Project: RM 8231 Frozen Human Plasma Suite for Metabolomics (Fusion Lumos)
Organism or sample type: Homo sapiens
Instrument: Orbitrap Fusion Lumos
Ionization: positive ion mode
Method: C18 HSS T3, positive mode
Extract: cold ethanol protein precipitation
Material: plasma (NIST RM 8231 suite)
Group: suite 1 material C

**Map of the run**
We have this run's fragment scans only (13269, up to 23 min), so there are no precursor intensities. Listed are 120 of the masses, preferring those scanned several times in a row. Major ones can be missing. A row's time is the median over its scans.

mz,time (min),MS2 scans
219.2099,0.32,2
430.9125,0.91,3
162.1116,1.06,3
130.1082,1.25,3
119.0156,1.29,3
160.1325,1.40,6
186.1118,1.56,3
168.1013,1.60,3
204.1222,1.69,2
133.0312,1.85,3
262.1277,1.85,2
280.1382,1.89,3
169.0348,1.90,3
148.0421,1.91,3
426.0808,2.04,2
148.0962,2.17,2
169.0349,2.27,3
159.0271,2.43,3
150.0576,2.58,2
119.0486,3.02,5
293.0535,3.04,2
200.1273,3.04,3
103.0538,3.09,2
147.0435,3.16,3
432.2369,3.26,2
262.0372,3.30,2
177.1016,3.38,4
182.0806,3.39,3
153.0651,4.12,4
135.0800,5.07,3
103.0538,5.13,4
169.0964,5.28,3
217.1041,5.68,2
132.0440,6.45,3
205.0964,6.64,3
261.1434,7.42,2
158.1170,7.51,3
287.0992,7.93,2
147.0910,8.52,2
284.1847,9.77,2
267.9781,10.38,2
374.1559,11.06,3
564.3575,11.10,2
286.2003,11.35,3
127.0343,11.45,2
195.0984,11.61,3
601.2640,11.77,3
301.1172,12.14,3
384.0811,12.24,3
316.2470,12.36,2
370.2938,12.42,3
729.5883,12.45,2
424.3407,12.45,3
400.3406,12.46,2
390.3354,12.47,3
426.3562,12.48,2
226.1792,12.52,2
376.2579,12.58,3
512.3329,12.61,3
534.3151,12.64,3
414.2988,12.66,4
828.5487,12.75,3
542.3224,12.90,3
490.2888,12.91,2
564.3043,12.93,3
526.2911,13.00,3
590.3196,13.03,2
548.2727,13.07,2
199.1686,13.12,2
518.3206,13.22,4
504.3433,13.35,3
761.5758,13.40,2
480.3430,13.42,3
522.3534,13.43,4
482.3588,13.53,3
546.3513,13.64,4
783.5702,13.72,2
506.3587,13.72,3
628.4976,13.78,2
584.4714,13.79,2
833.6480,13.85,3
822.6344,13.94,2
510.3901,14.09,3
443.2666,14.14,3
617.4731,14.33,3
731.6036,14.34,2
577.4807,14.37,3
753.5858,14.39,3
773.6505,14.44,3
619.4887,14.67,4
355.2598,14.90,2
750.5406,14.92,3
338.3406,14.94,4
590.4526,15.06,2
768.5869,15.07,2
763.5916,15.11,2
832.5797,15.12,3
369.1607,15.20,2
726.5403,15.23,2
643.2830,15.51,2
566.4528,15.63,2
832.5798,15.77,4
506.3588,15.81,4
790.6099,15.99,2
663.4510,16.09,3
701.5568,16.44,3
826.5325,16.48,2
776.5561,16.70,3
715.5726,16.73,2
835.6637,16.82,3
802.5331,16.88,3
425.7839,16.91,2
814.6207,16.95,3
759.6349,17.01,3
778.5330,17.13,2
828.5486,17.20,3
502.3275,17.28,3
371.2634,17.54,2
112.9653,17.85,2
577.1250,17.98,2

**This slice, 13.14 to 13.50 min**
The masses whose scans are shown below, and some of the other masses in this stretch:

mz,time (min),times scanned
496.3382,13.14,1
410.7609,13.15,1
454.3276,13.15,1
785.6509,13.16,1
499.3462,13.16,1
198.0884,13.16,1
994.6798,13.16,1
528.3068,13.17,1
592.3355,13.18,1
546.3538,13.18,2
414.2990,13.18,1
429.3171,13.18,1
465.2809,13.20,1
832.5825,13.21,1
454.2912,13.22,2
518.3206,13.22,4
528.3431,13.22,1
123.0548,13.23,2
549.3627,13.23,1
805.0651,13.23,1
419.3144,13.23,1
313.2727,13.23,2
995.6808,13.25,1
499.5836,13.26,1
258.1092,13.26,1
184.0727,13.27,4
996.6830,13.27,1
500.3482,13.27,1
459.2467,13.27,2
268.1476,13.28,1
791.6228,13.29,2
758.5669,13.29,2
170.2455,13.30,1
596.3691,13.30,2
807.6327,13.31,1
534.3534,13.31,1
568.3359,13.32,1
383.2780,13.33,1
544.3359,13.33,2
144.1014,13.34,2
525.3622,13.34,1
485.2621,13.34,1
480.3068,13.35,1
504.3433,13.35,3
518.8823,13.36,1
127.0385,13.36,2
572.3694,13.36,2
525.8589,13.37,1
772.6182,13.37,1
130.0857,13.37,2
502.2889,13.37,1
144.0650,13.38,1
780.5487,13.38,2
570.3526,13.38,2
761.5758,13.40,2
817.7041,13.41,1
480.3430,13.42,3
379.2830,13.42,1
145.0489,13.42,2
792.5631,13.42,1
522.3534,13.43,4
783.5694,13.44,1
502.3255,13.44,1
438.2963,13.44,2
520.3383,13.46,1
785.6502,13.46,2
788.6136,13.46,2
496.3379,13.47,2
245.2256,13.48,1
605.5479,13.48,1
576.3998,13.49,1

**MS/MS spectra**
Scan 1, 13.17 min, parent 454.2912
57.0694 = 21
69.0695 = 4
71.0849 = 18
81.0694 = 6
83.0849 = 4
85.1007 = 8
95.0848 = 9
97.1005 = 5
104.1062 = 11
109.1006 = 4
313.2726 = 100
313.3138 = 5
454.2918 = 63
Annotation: Lipid: LPE 16:0 (C21H44NO7P, [M+H]+). Branching and the place of the chain on the backbone are not determined.
Peak formulas, by exact mass:
57.0694 = C4H9+
69.0695 = C5H9+
71.0849 = C5H11+
81.0694 = C6H9+
83.0849 = C6H11+
85.1007 = C6H13+
95.0848 = C7H11+
97.1005 = C7H13+
109.1006 = C8H13+
454.2918 = C21H45NO7P+ (precursor)

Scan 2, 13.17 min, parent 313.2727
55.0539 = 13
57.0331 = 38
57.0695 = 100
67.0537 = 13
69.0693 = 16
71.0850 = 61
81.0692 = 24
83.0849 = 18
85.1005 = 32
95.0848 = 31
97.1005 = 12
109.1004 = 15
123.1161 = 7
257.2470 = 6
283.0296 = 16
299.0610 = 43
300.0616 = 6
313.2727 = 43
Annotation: Composition C19H37O3+; not identified further. Likely class: Glycerolipids. May be an in-source fragment.
Peak formulas, by exact mass:
55.0539 = C4H7+
57.0331 = C3H5O+
57.0695 = C4H9+
67.0537 = C5H7+
69.0693 = C5H9+
71.0850 = C5H11+
81.0692 = C6H9+
83.0849 = C6H11+
85.1005 = C6H13+
95.0848 = C7H11+
97.1005 = C7H13+
109.1004 = C8H13+
123.1161 = C9H15+
313.2727 = C19H37O3+ (precursor)

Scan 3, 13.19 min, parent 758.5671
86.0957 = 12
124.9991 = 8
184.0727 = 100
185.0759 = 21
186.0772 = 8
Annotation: Lipid: PC 34:2 (C42H80NO8P, [M+H]+). Only the total of carbons and double bonds is known.
Peak formulas, by exact mass:
86.0957 = C5H12N+
124.9991 = C2H6O4P+
184.0727 = C5H15NO4P+

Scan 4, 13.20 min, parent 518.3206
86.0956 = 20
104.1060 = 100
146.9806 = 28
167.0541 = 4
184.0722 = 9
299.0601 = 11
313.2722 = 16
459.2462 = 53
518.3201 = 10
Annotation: LPC 16:0, C24H50NO7P, [M+Na]+ (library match).
Peak formulas, by exact mass:
86.0956 = C5H12N+
104.1060 = C5H14NO+
146.9806 = C2H5NaO4P+
313.2722 = C19H37O3+
459.2462 = C21H41NaO7P+ loss of C3H9N
518.3201 = C24H50NNaO7P+ (precursor)

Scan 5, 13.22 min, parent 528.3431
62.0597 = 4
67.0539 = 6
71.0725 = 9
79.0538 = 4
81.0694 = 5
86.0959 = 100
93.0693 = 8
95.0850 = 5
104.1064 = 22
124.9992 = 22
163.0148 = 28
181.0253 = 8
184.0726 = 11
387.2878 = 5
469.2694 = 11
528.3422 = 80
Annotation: Ion formula probably C28H51NO6P+. Likely class: Glycerophospholipids.
Peak formulas, by exact mass:
62.0597 = C2H8NO+
67.0539 = C5H7+
79.0538 = C6H7+
81.0694 = C6H9+
86.0959 = C5H12N+
93.0693 = C7H9+
95.0850 = C7H11+
104.1064 = C5H14NO+
124.9992 = C2H6O4P+
163.0148 = C5H8O4P+
181.0253 = C5H10O5P+
184.0726 = C5H15NO4P+
387.2878 = C25H39O3+
469.2694 = C25H42O6P+ loss of C3H9N
528.3422 = C28H51NO6P+ (precursor)

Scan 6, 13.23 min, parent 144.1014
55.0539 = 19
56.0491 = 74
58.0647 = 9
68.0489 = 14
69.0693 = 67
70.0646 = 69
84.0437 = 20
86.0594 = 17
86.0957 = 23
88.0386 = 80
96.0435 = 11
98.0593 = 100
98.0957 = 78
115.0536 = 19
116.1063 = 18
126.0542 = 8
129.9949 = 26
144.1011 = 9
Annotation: Composition C7H14NO2+; not identified further.
Peak formulas, by exact mass:
55.0539 = C4H7+ loss of C3H7NO2
56.0491 = C3H6N+ loss of C4H8O2
58.0647 = C3H8N+ loss of C4H6O2
68.0489 = C4H6N+ loss of C3H8O2
69.0693 = C5H9+ loss of C2H5NO2
70.0646 = C4H8N+ loss of C3H6O2
84.0437 = C4H6NO+ loss of C3H8O
86.0594 = C4H8NO+ loss of C3H6O
86.0957 = C5H12N+ loss of C2H2O2
88.0386 = C3H6NO2+ loss of C4H8
96.0435 = C5H6NO+
98.0593 = C5H8NO+ loss of C2H6O
98.0957 = C6H12N+ loss of CH2O2
116.1063 = C6H14NO+ loss of CO
144.1011 = C7H14NO2+ (precursor)

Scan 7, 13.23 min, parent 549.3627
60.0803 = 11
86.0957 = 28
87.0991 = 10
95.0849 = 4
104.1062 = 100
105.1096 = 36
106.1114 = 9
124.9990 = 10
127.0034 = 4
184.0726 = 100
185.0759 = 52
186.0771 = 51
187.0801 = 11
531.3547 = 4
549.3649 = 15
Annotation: Low-mass fragments fit 104.1062 C5H14NO+, 86.0957 C5H12N+, 60.0803 C3H10N+. Possible markers: 104.1062 (choline). Ranked ion formulas (unconfirmed): C29H49N4O6+ 0.24.

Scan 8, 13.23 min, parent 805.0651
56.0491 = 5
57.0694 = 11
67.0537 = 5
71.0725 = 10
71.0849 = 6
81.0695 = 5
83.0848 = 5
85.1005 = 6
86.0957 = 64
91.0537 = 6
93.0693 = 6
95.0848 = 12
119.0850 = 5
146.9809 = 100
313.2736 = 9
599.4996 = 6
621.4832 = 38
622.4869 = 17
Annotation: Low-mass fragments fit 119.0850 C9H11+, 95.0848 C7H11+, 93.0693 C7H9+, 91.0537 C7H7+, 86.0957 C5H12N+, 85.1005 C6H13+, 81.0695 C6H9+, 71.0849 C5H11+, 67.0537 C5H7+, 57.0694 C4H9+. Possible markers: 86.0957 (leucine or isoleucine immonium).

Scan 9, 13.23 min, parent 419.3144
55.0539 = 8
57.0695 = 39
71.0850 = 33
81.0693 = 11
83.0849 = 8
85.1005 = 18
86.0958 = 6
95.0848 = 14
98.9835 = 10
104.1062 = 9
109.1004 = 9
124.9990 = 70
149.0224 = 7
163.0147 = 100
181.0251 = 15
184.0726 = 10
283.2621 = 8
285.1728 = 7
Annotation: Likely formula C26H42O4 ([M+H]+, ion C26H43O4+). Some main peaks are unassigned, so the spectrum may be mixed.

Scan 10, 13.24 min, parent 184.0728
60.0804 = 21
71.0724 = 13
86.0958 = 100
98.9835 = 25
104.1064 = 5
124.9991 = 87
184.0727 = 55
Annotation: Composition C5H15NO4P+; not identified further. May be an in-source fragment.
Peak formulas, by exact mass:
60.0804 = C3H10N+
86.0958 = C5H12N+ loss of H3PO4
98.9835 = H4O4P+ loss of C5H11N
104.1064 = C5H14NO+ loss of HPO3
124.9991 = C2H6O4P+ loss of C3H9N
184.0727 = C5H15NO4P+ (precursor)

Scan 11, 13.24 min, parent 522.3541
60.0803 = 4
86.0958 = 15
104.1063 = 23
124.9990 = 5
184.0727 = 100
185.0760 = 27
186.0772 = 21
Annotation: [M+H]+ of LPC 18:1, C26H52NO7P (rule-based lipid annotation).
Peak formulas, by exact mass:
60.0803 = C3H10N+
86.0958 = C5H12N+
104.1063 = C5H14NO+
124.9990 = C2H6O4P+
184.0727 = C5H15NO4P+

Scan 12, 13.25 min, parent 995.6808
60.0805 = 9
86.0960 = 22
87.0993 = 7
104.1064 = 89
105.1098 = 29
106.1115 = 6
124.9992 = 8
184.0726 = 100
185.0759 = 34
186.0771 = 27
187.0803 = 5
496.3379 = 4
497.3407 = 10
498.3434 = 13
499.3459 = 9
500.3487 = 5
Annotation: Low-mass fragments fit 104.1064 C5H14NO+, 86.0960 C5H12N+, 60.0805 C3H10N+. Possible markers: 104.1064 (choline).

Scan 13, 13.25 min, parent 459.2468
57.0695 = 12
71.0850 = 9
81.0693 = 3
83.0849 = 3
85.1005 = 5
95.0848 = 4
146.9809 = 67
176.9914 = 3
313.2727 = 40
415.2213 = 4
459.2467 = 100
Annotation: Ion formula probably C21H41NaO7P+. Likely class: Glycerophospholipids.
Structure candidates for C21H41O7P [M+Na]+, most likely first:
12% CCCCCCCCCCCCCCCC(=O)OCC(O)COP1(=O)OCCO1 (in silico)
88% not listed
Peak formulas, by exact mass:
57.0695 = C4H9+
71.0850 = C5H11+
81.0693 = C6H9+
83.0849 = C6H11+
85.1005 = C6H13+
95.0848 = C7H11+
146.9809 = C2H5NaO4P+
176.9914 = C3H7NaO5P+
459.2467 = C21H41NaO7P+ (precursor)

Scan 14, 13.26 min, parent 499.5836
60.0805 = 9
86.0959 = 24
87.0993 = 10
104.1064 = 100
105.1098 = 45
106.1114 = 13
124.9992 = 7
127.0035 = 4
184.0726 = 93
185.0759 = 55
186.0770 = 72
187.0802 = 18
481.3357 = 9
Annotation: Low-mass fragments fit 104.1064 C5H14NO+, 86.0959 C5H12N+, 60.0805 C3H10N+. Possible markers: 104.1064 (choline).

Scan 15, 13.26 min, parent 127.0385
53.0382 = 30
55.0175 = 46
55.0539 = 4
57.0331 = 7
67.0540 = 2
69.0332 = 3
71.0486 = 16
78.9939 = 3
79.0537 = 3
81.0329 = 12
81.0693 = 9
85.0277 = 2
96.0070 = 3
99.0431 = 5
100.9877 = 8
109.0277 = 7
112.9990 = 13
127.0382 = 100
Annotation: Composition C6H7O3+; not identified further.
Peak formulas, by exact mass:
53.0382 = C4H5+ loss of C2H2O3
55.0175 = C3H3O+ loss of C3H4O2
55.0539 = C4H7+ loss of C2O3
57.0331 = C3H5O+ loss of C3H2O2
69.0332 = C4H5O+ loss of C2H2O2
71.0486 = C4H7O+ loss of C2O2
81.0329 = C5H5O+ loss of CH2O2
85.0277 = C4H5O2+ loss of C2H2O
99.0431 = C5H7O2+ loss of CO
109.0277 = C6H5O2+ loss of H2O
127.0382 = C6H7O3+ (precursor)

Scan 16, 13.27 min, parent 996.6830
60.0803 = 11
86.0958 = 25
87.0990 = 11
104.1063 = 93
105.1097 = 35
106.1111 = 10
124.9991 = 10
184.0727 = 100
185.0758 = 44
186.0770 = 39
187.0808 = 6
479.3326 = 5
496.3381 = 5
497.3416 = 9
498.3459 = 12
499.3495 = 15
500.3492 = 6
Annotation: Low-mass fragments fit 104.1063 C5H14NO+, 86.0958 C5H12N+, 60.0803 C3H10N+. Possible markers: 104.1063 (choline).

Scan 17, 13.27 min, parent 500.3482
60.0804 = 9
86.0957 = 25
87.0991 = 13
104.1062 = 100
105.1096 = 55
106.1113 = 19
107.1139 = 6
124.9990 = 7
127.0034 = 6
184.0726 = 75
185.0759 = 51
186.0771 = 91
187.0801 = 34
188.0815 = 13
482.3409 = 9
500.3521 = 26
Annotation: Low-mass fragments fit 104.1062 C5H14NO+, 86.0957 C5H12N+, 60.0804 C3H10N+. Possible markers: 104.1062 (choline).

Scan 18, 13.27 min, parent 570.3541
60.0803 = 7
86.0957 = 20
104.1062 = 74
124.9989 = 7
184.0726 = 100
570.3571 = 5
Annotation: Lipid: LPC 22:5 (C30H52NO7P, [M+H]+).
Peak formulas, by exact mass:
60.0803 = C3H10N+
86.0957 = C5H12N+
104.1062 = C5H14NO+
124.9989 = C2H6O4P+
184.0726 = C5H15NO4P+
570.3571 = C30H53NO7P+ (precursor)

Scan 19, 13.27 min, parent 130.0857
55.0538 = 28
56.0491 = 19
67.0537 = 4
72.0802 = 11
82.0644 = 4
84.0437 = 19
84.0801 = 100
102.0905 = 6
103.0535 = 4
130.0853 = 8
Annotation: Composition C6H12NO2+; not identified further.
Peak formulas, by exact mass:
55.0538 = C4H7+ loss of C2H5NO2
56.0491 = C3H6N+ loss of C3H6O2
67.0537 = C5H7+ loss of CH5NO2
72.0802 = C4H10N+ loss of C2H2O2
82.0644 = C5H8N+ loss of CH4O2
84.0437 = C4H6NO+ loss of C2H6O
84.0801 = C5H10N+ loss of CH2O2
102.0905 = C5H12NO+ loss of CO
130.0853 = C6H12NO2+ (precursor)

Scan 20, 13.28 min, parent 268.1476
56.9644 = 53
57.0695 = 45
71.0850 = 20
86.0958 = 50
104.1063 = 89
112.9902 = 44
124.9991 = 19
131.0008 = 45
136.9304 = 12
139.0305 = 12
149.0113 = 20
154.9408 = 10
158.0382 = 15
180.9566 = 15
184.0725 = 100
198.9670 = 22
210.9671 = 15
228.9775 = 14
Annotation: Low-mass fragments fit 104.1063 C5H14NO+, 86.0958 C5H12N+, 71.0850 C5H11+, 57.0695 C4H9+. Possible markers: 104.1063 (choline).

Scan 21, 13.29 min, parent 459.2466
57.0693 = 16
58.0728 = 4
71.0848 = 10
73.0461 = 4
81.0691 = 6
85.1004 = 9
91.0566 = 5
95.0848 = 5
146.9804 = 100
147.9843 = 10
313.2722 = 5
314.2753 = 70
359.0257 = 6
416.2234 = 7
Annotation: Composition C21H41NaO7P+; not identified further. Another ion of the same compound would help confirm this.
Peak formulas, by exact mass:
57.0693 = C4H9+
71.0848 = C5H11+
81.0691 = C6H9+
85.1004 = C6H13+
95.0848 = C7H11+
146.9804 = C2H5NaO4P+
313.2722 = C19H37O3+

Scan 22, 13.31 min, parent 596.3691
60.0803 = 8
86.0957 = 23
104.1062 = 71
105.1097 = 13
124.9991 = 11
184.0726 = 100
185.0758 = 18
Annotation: Level 3: LPC 24:6 | C32H54NO7P | [M+H]+.
Peak formulas, by exact mass:
60.0803 = C3H10N+
86.0957 = C5H12N+
104.1062 = C5H14NO+
124.9991 = C2H6O4P+
184.0726 = C5H15NO4P+

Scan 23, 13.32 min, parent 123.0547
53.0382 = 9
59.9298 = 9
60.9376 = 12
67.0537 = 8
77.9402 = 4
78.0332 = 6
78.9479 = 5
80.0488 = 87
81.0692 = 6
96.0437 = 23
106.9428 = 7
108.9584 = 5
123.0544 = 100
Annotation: C6H6N2O, seen as [M+H]+; assigned to Nicotinamide, NC(=O)c1cccnc1. Likely class: Pyridines and derivatives.
Structure candidates for C6H6N2O [M+H]+, most likely first:
97% Nicotinamide, NC(=O)c1cccnc1
3% not listed
Peak formulas, by exact mass:
53.0382 = C4H5+ loss of C2H2N2O
67.0537 = C5H7+ loss of CN2O
78.0332 = C5H4N+ loss of CH3NO
80.0488 = C5H6N+ loss of HNCO
96.0437 = C5H6NO+ loss of HCN
123.0544 = C6H7N2O+ (precursor)

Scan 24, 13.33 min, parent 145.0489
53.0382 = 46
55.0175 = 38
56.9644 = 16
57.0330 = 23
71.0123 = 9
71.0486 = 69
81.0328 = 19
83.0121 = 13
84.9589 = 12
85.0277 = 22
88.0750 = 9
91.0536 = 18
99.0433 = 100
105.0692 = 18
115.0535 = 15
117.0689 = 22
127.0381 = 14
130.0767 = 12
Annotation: Composition C6H9O4+; not identified further.
Peak formulas, by exact mass:
53.0382 = C4H5+ loss of C2H4O4
55.0175 = C3H3O+ loss of C3H6O3
57.0330 = C3H5O+ loss of C3H4O3
71.0123 = C3H3O2+ loss of C3H6O2
71.0486 = C4H7O+ loss of C2H2O3
81.0328 = C5H5O+ loss of CH2O2 + H2O
83.0121 = C4H3O2+ loss of C2H6O2
85.0277 = C4H5O2+ loss of C2H4O2
99.0433 = C5H7O2+ loss of CH2O2
127.0381 = C6H7O3+ loss of H2O

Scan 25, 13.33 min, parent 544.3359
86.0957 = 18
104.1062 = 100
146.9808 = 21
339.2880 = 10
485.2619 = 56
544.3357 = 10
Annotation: C26H52NO7P, seen as [M+Na]+: LPC 18:1. Double-bond position and branching are not determined. Belongs to lysophosphatidylcholine.
Peak formulas, by exact mass:
86.0957 = C5H12N+
104.1062 = C5H14NO+
146.9808 = C2H5NaO4P+
544.3357 = C26H52NNaO7P+ (precursor)

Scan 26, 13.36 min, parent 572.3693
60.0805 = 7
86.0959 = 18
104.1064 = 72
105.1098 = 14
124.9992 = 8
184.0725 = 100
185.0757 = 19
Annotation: Level 3: LPC 22:4 | C30H54NO7P | [M+H]+. Double-bond position and branching are not determined.
Peak formulas, by exact mass:
60.0805 = C3H10N+
86.0959 = C5H12N+
104.1064 = C5H14NO+
124.9992 = C2H6O4P+
184.0725 = C5H15NO4P+

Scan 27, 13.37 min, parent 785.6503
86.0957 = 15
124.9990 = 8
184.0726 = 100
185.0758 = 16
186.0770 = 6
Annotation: Fragments are those of a sphingomyelin. Mass fits SM 40:2;O2, C45H89N2O6P, as [M+H]+.
Peak formulas, by exact mass:
86.0957 = C5H12N+
124.9990 = C2H6O4P+
184.0726 = C5H15NO4P+

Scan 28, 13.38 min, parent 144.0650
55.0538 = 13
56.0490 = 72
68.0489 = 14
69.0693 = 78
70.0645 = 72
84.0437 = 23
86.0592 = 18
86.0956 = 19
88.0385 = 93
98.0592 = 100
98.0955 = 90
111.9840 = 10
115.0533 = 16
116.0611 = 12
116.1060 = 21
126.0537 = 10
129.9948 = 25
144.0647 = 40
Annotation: Composition C6H10NO3+; not identified further.
Peak formulas, by exact mass:
55.0538 = C4H7+ loss of C2H3NO3
56.0490 = C3H6N+ loss of C3H4O3
68.0489 = C4H6N+ loss of C2H4O3
69.0693 = C5H9+ loss of CHNO3
70.0645 = C4H8N+ loss of C2H2O3
84.0437 = C4H6NO+ loss of C2H4O2
86.0592 = C4H8NO+ loss of C2H2O2
88.0385 = C3H6NO2+ loss of C3H4O
98.0592 = C5H8NO+ loss of CH2O2
126.0537 = C6H8NO2+ loss of H2O
144.0647 = C6H10NO3+ (precursor)

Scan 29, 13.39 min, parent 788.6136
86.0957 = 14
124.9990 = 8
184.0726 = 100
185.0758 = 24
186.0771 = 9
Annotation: Level 3: PC 36:1 | C44H86NO8P | [M+H]+.
Peak formulas, by exact mass:
86.0957 = C5H12N+
124.9990 = C2H6O4P+
184.0726 = C5H15NO4P+

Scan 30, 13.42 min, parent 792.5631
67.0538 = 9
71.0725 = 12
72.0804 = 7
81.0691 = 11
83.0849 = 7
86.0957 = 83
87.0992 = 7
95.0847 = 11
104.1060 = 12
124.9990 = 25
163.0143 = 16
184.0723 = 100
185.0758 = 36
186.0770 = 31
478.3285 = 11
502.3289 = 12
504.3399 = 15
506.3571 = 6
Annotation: Tentatively the lipid PC 34:2;O2 (C42H80NO10P, [M+H]+). What was isolated is the M+2 isotope of that ion.

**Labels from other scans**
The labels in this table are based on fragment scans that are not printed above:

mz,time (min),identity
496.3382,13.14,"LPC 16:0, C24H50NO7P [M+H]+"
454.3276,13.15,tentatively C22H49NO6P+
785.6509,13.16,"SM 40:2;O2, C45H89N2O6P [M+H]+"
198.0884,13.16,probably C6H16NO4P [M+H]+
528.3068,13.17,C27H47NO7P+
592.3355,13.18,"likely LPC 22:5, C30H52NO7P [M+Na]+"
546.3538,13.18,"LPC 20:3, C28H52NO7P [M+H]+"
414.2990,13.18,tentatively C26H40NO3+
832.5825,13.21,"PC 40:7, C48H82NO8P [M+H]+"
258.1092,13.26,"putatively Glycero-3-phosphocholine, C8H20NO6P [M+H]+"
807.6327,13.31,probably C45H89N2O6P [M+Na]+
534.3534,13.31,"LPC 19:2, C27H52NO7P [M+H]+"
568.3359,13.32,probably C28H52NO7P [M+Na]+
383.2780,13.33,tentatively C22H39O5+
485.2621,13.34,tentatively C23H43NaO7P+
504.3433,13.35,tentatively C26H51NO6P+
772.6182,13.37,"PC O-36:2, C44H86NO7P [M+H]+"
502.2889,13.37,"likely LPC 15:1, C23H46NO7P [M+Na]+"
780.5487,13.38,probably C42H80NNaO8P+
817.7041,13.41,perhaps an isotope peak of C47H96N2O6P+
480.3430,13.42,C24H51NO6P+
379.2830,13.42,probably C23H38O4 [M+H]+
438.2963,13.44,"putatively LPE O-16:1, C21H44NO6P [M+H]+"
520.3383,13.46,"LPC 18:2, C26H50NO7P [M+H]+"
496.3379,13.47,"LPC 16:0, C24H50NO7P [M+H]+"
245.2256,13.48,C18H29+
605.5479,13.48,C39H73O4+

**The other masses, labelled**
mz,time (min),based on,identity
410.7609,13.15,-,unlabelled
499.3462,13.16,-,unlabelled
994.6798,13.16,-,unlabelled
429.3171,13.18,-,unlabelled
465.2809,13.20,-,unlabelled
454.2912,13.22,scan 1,"LPE 16:0, C21H44NO7P [M+H]+"
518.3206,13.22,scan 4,"putatively LPC 16:0, C24H50NO7P [M+Na]+"
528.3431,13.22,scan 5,tentatively C28H51NO6P+
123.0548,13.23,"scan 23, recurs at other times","Nicotinamide, C6H6N2O [M+H]+ (perhaps background, or a peak's tail)"
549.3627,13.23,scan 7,unlabelled
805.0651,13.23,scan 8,unlabelled
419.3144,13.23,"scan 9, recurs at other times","probably C26H42O4 [M+H]+ (the spectrum may be mixed) (perhaps background, or a peak's tail)"
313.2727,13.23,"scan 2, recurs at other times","C19H37O3+ (perhaps background, or a peak's tail)"
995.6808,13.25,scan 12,unlabelled
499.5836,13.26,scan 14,unlabelled
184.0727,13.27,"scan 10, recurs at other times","C5H15NO4P+ (perhaps background, or a peak's tail)"
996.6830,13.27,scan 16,unlabelled
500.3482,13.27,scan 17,unlabelled
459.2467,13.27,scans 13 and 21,tentatively C21H41NaO7P+
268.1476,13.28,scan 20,unlabelled
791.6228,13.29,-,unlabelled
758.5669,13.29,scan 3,"PC 34:2, C42H80NO8P [M+H]+"
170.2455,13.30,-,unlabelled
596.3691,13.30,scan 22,"LPC 24:6, C32H54NO7P [M+H]+"
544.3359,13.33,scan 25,"putatively LPC 18:1, C26H52NO7P [M+Na]+"
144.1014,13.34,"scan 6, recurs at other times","C7H14NO2+ (perhaps background, or a peak's tail)"
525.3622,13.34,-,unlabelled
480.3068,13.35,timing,probably [M+H]+ of the molecule that gives 502.2889 (likely LPC 15:1)
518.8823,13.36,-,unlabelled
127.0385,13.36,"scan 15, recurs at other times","C6H7O3+ (perhaps background, or a peak's tail)"
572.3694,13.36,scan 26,"LPC 22:4, C30H54NO7P [M+H]+"
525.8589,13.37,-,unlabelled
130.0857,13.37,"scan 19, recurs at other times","C6H12NO2+ (perhaps background, or a peak's tail)"
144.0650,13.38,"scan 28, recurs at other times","C6H10NO3+ (perhaps background, or a peak's tail)"
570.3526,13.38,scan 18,"LPC 22:5, C30H52NO7P [M+H]+"
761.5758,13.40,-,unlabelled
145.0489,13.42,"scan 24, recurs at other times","C6H9O4+ (perhaps background, or a peak's tail)"
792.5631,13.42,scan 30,perhaps an isotope peak of C42H81NO10P+
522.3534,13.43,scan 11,"LPC 18:1, C26H52NO7P [M+H]+"
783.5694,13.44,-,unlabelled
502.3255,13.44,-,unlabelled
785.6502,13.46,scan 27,"SM 40:2;O2, C45H89N2O6P [M+H]+"
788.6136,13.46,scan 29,"PC 36:1, C44H86NO8P [M+H]+"
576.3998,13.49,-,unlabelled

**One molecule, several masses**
- At 13.37 min, 2 masses probably come from one molecule, likely LPC 15:1 (C23H46NO7P): 502.2889 [M+Na]+ and 480.3068 [M+H]+.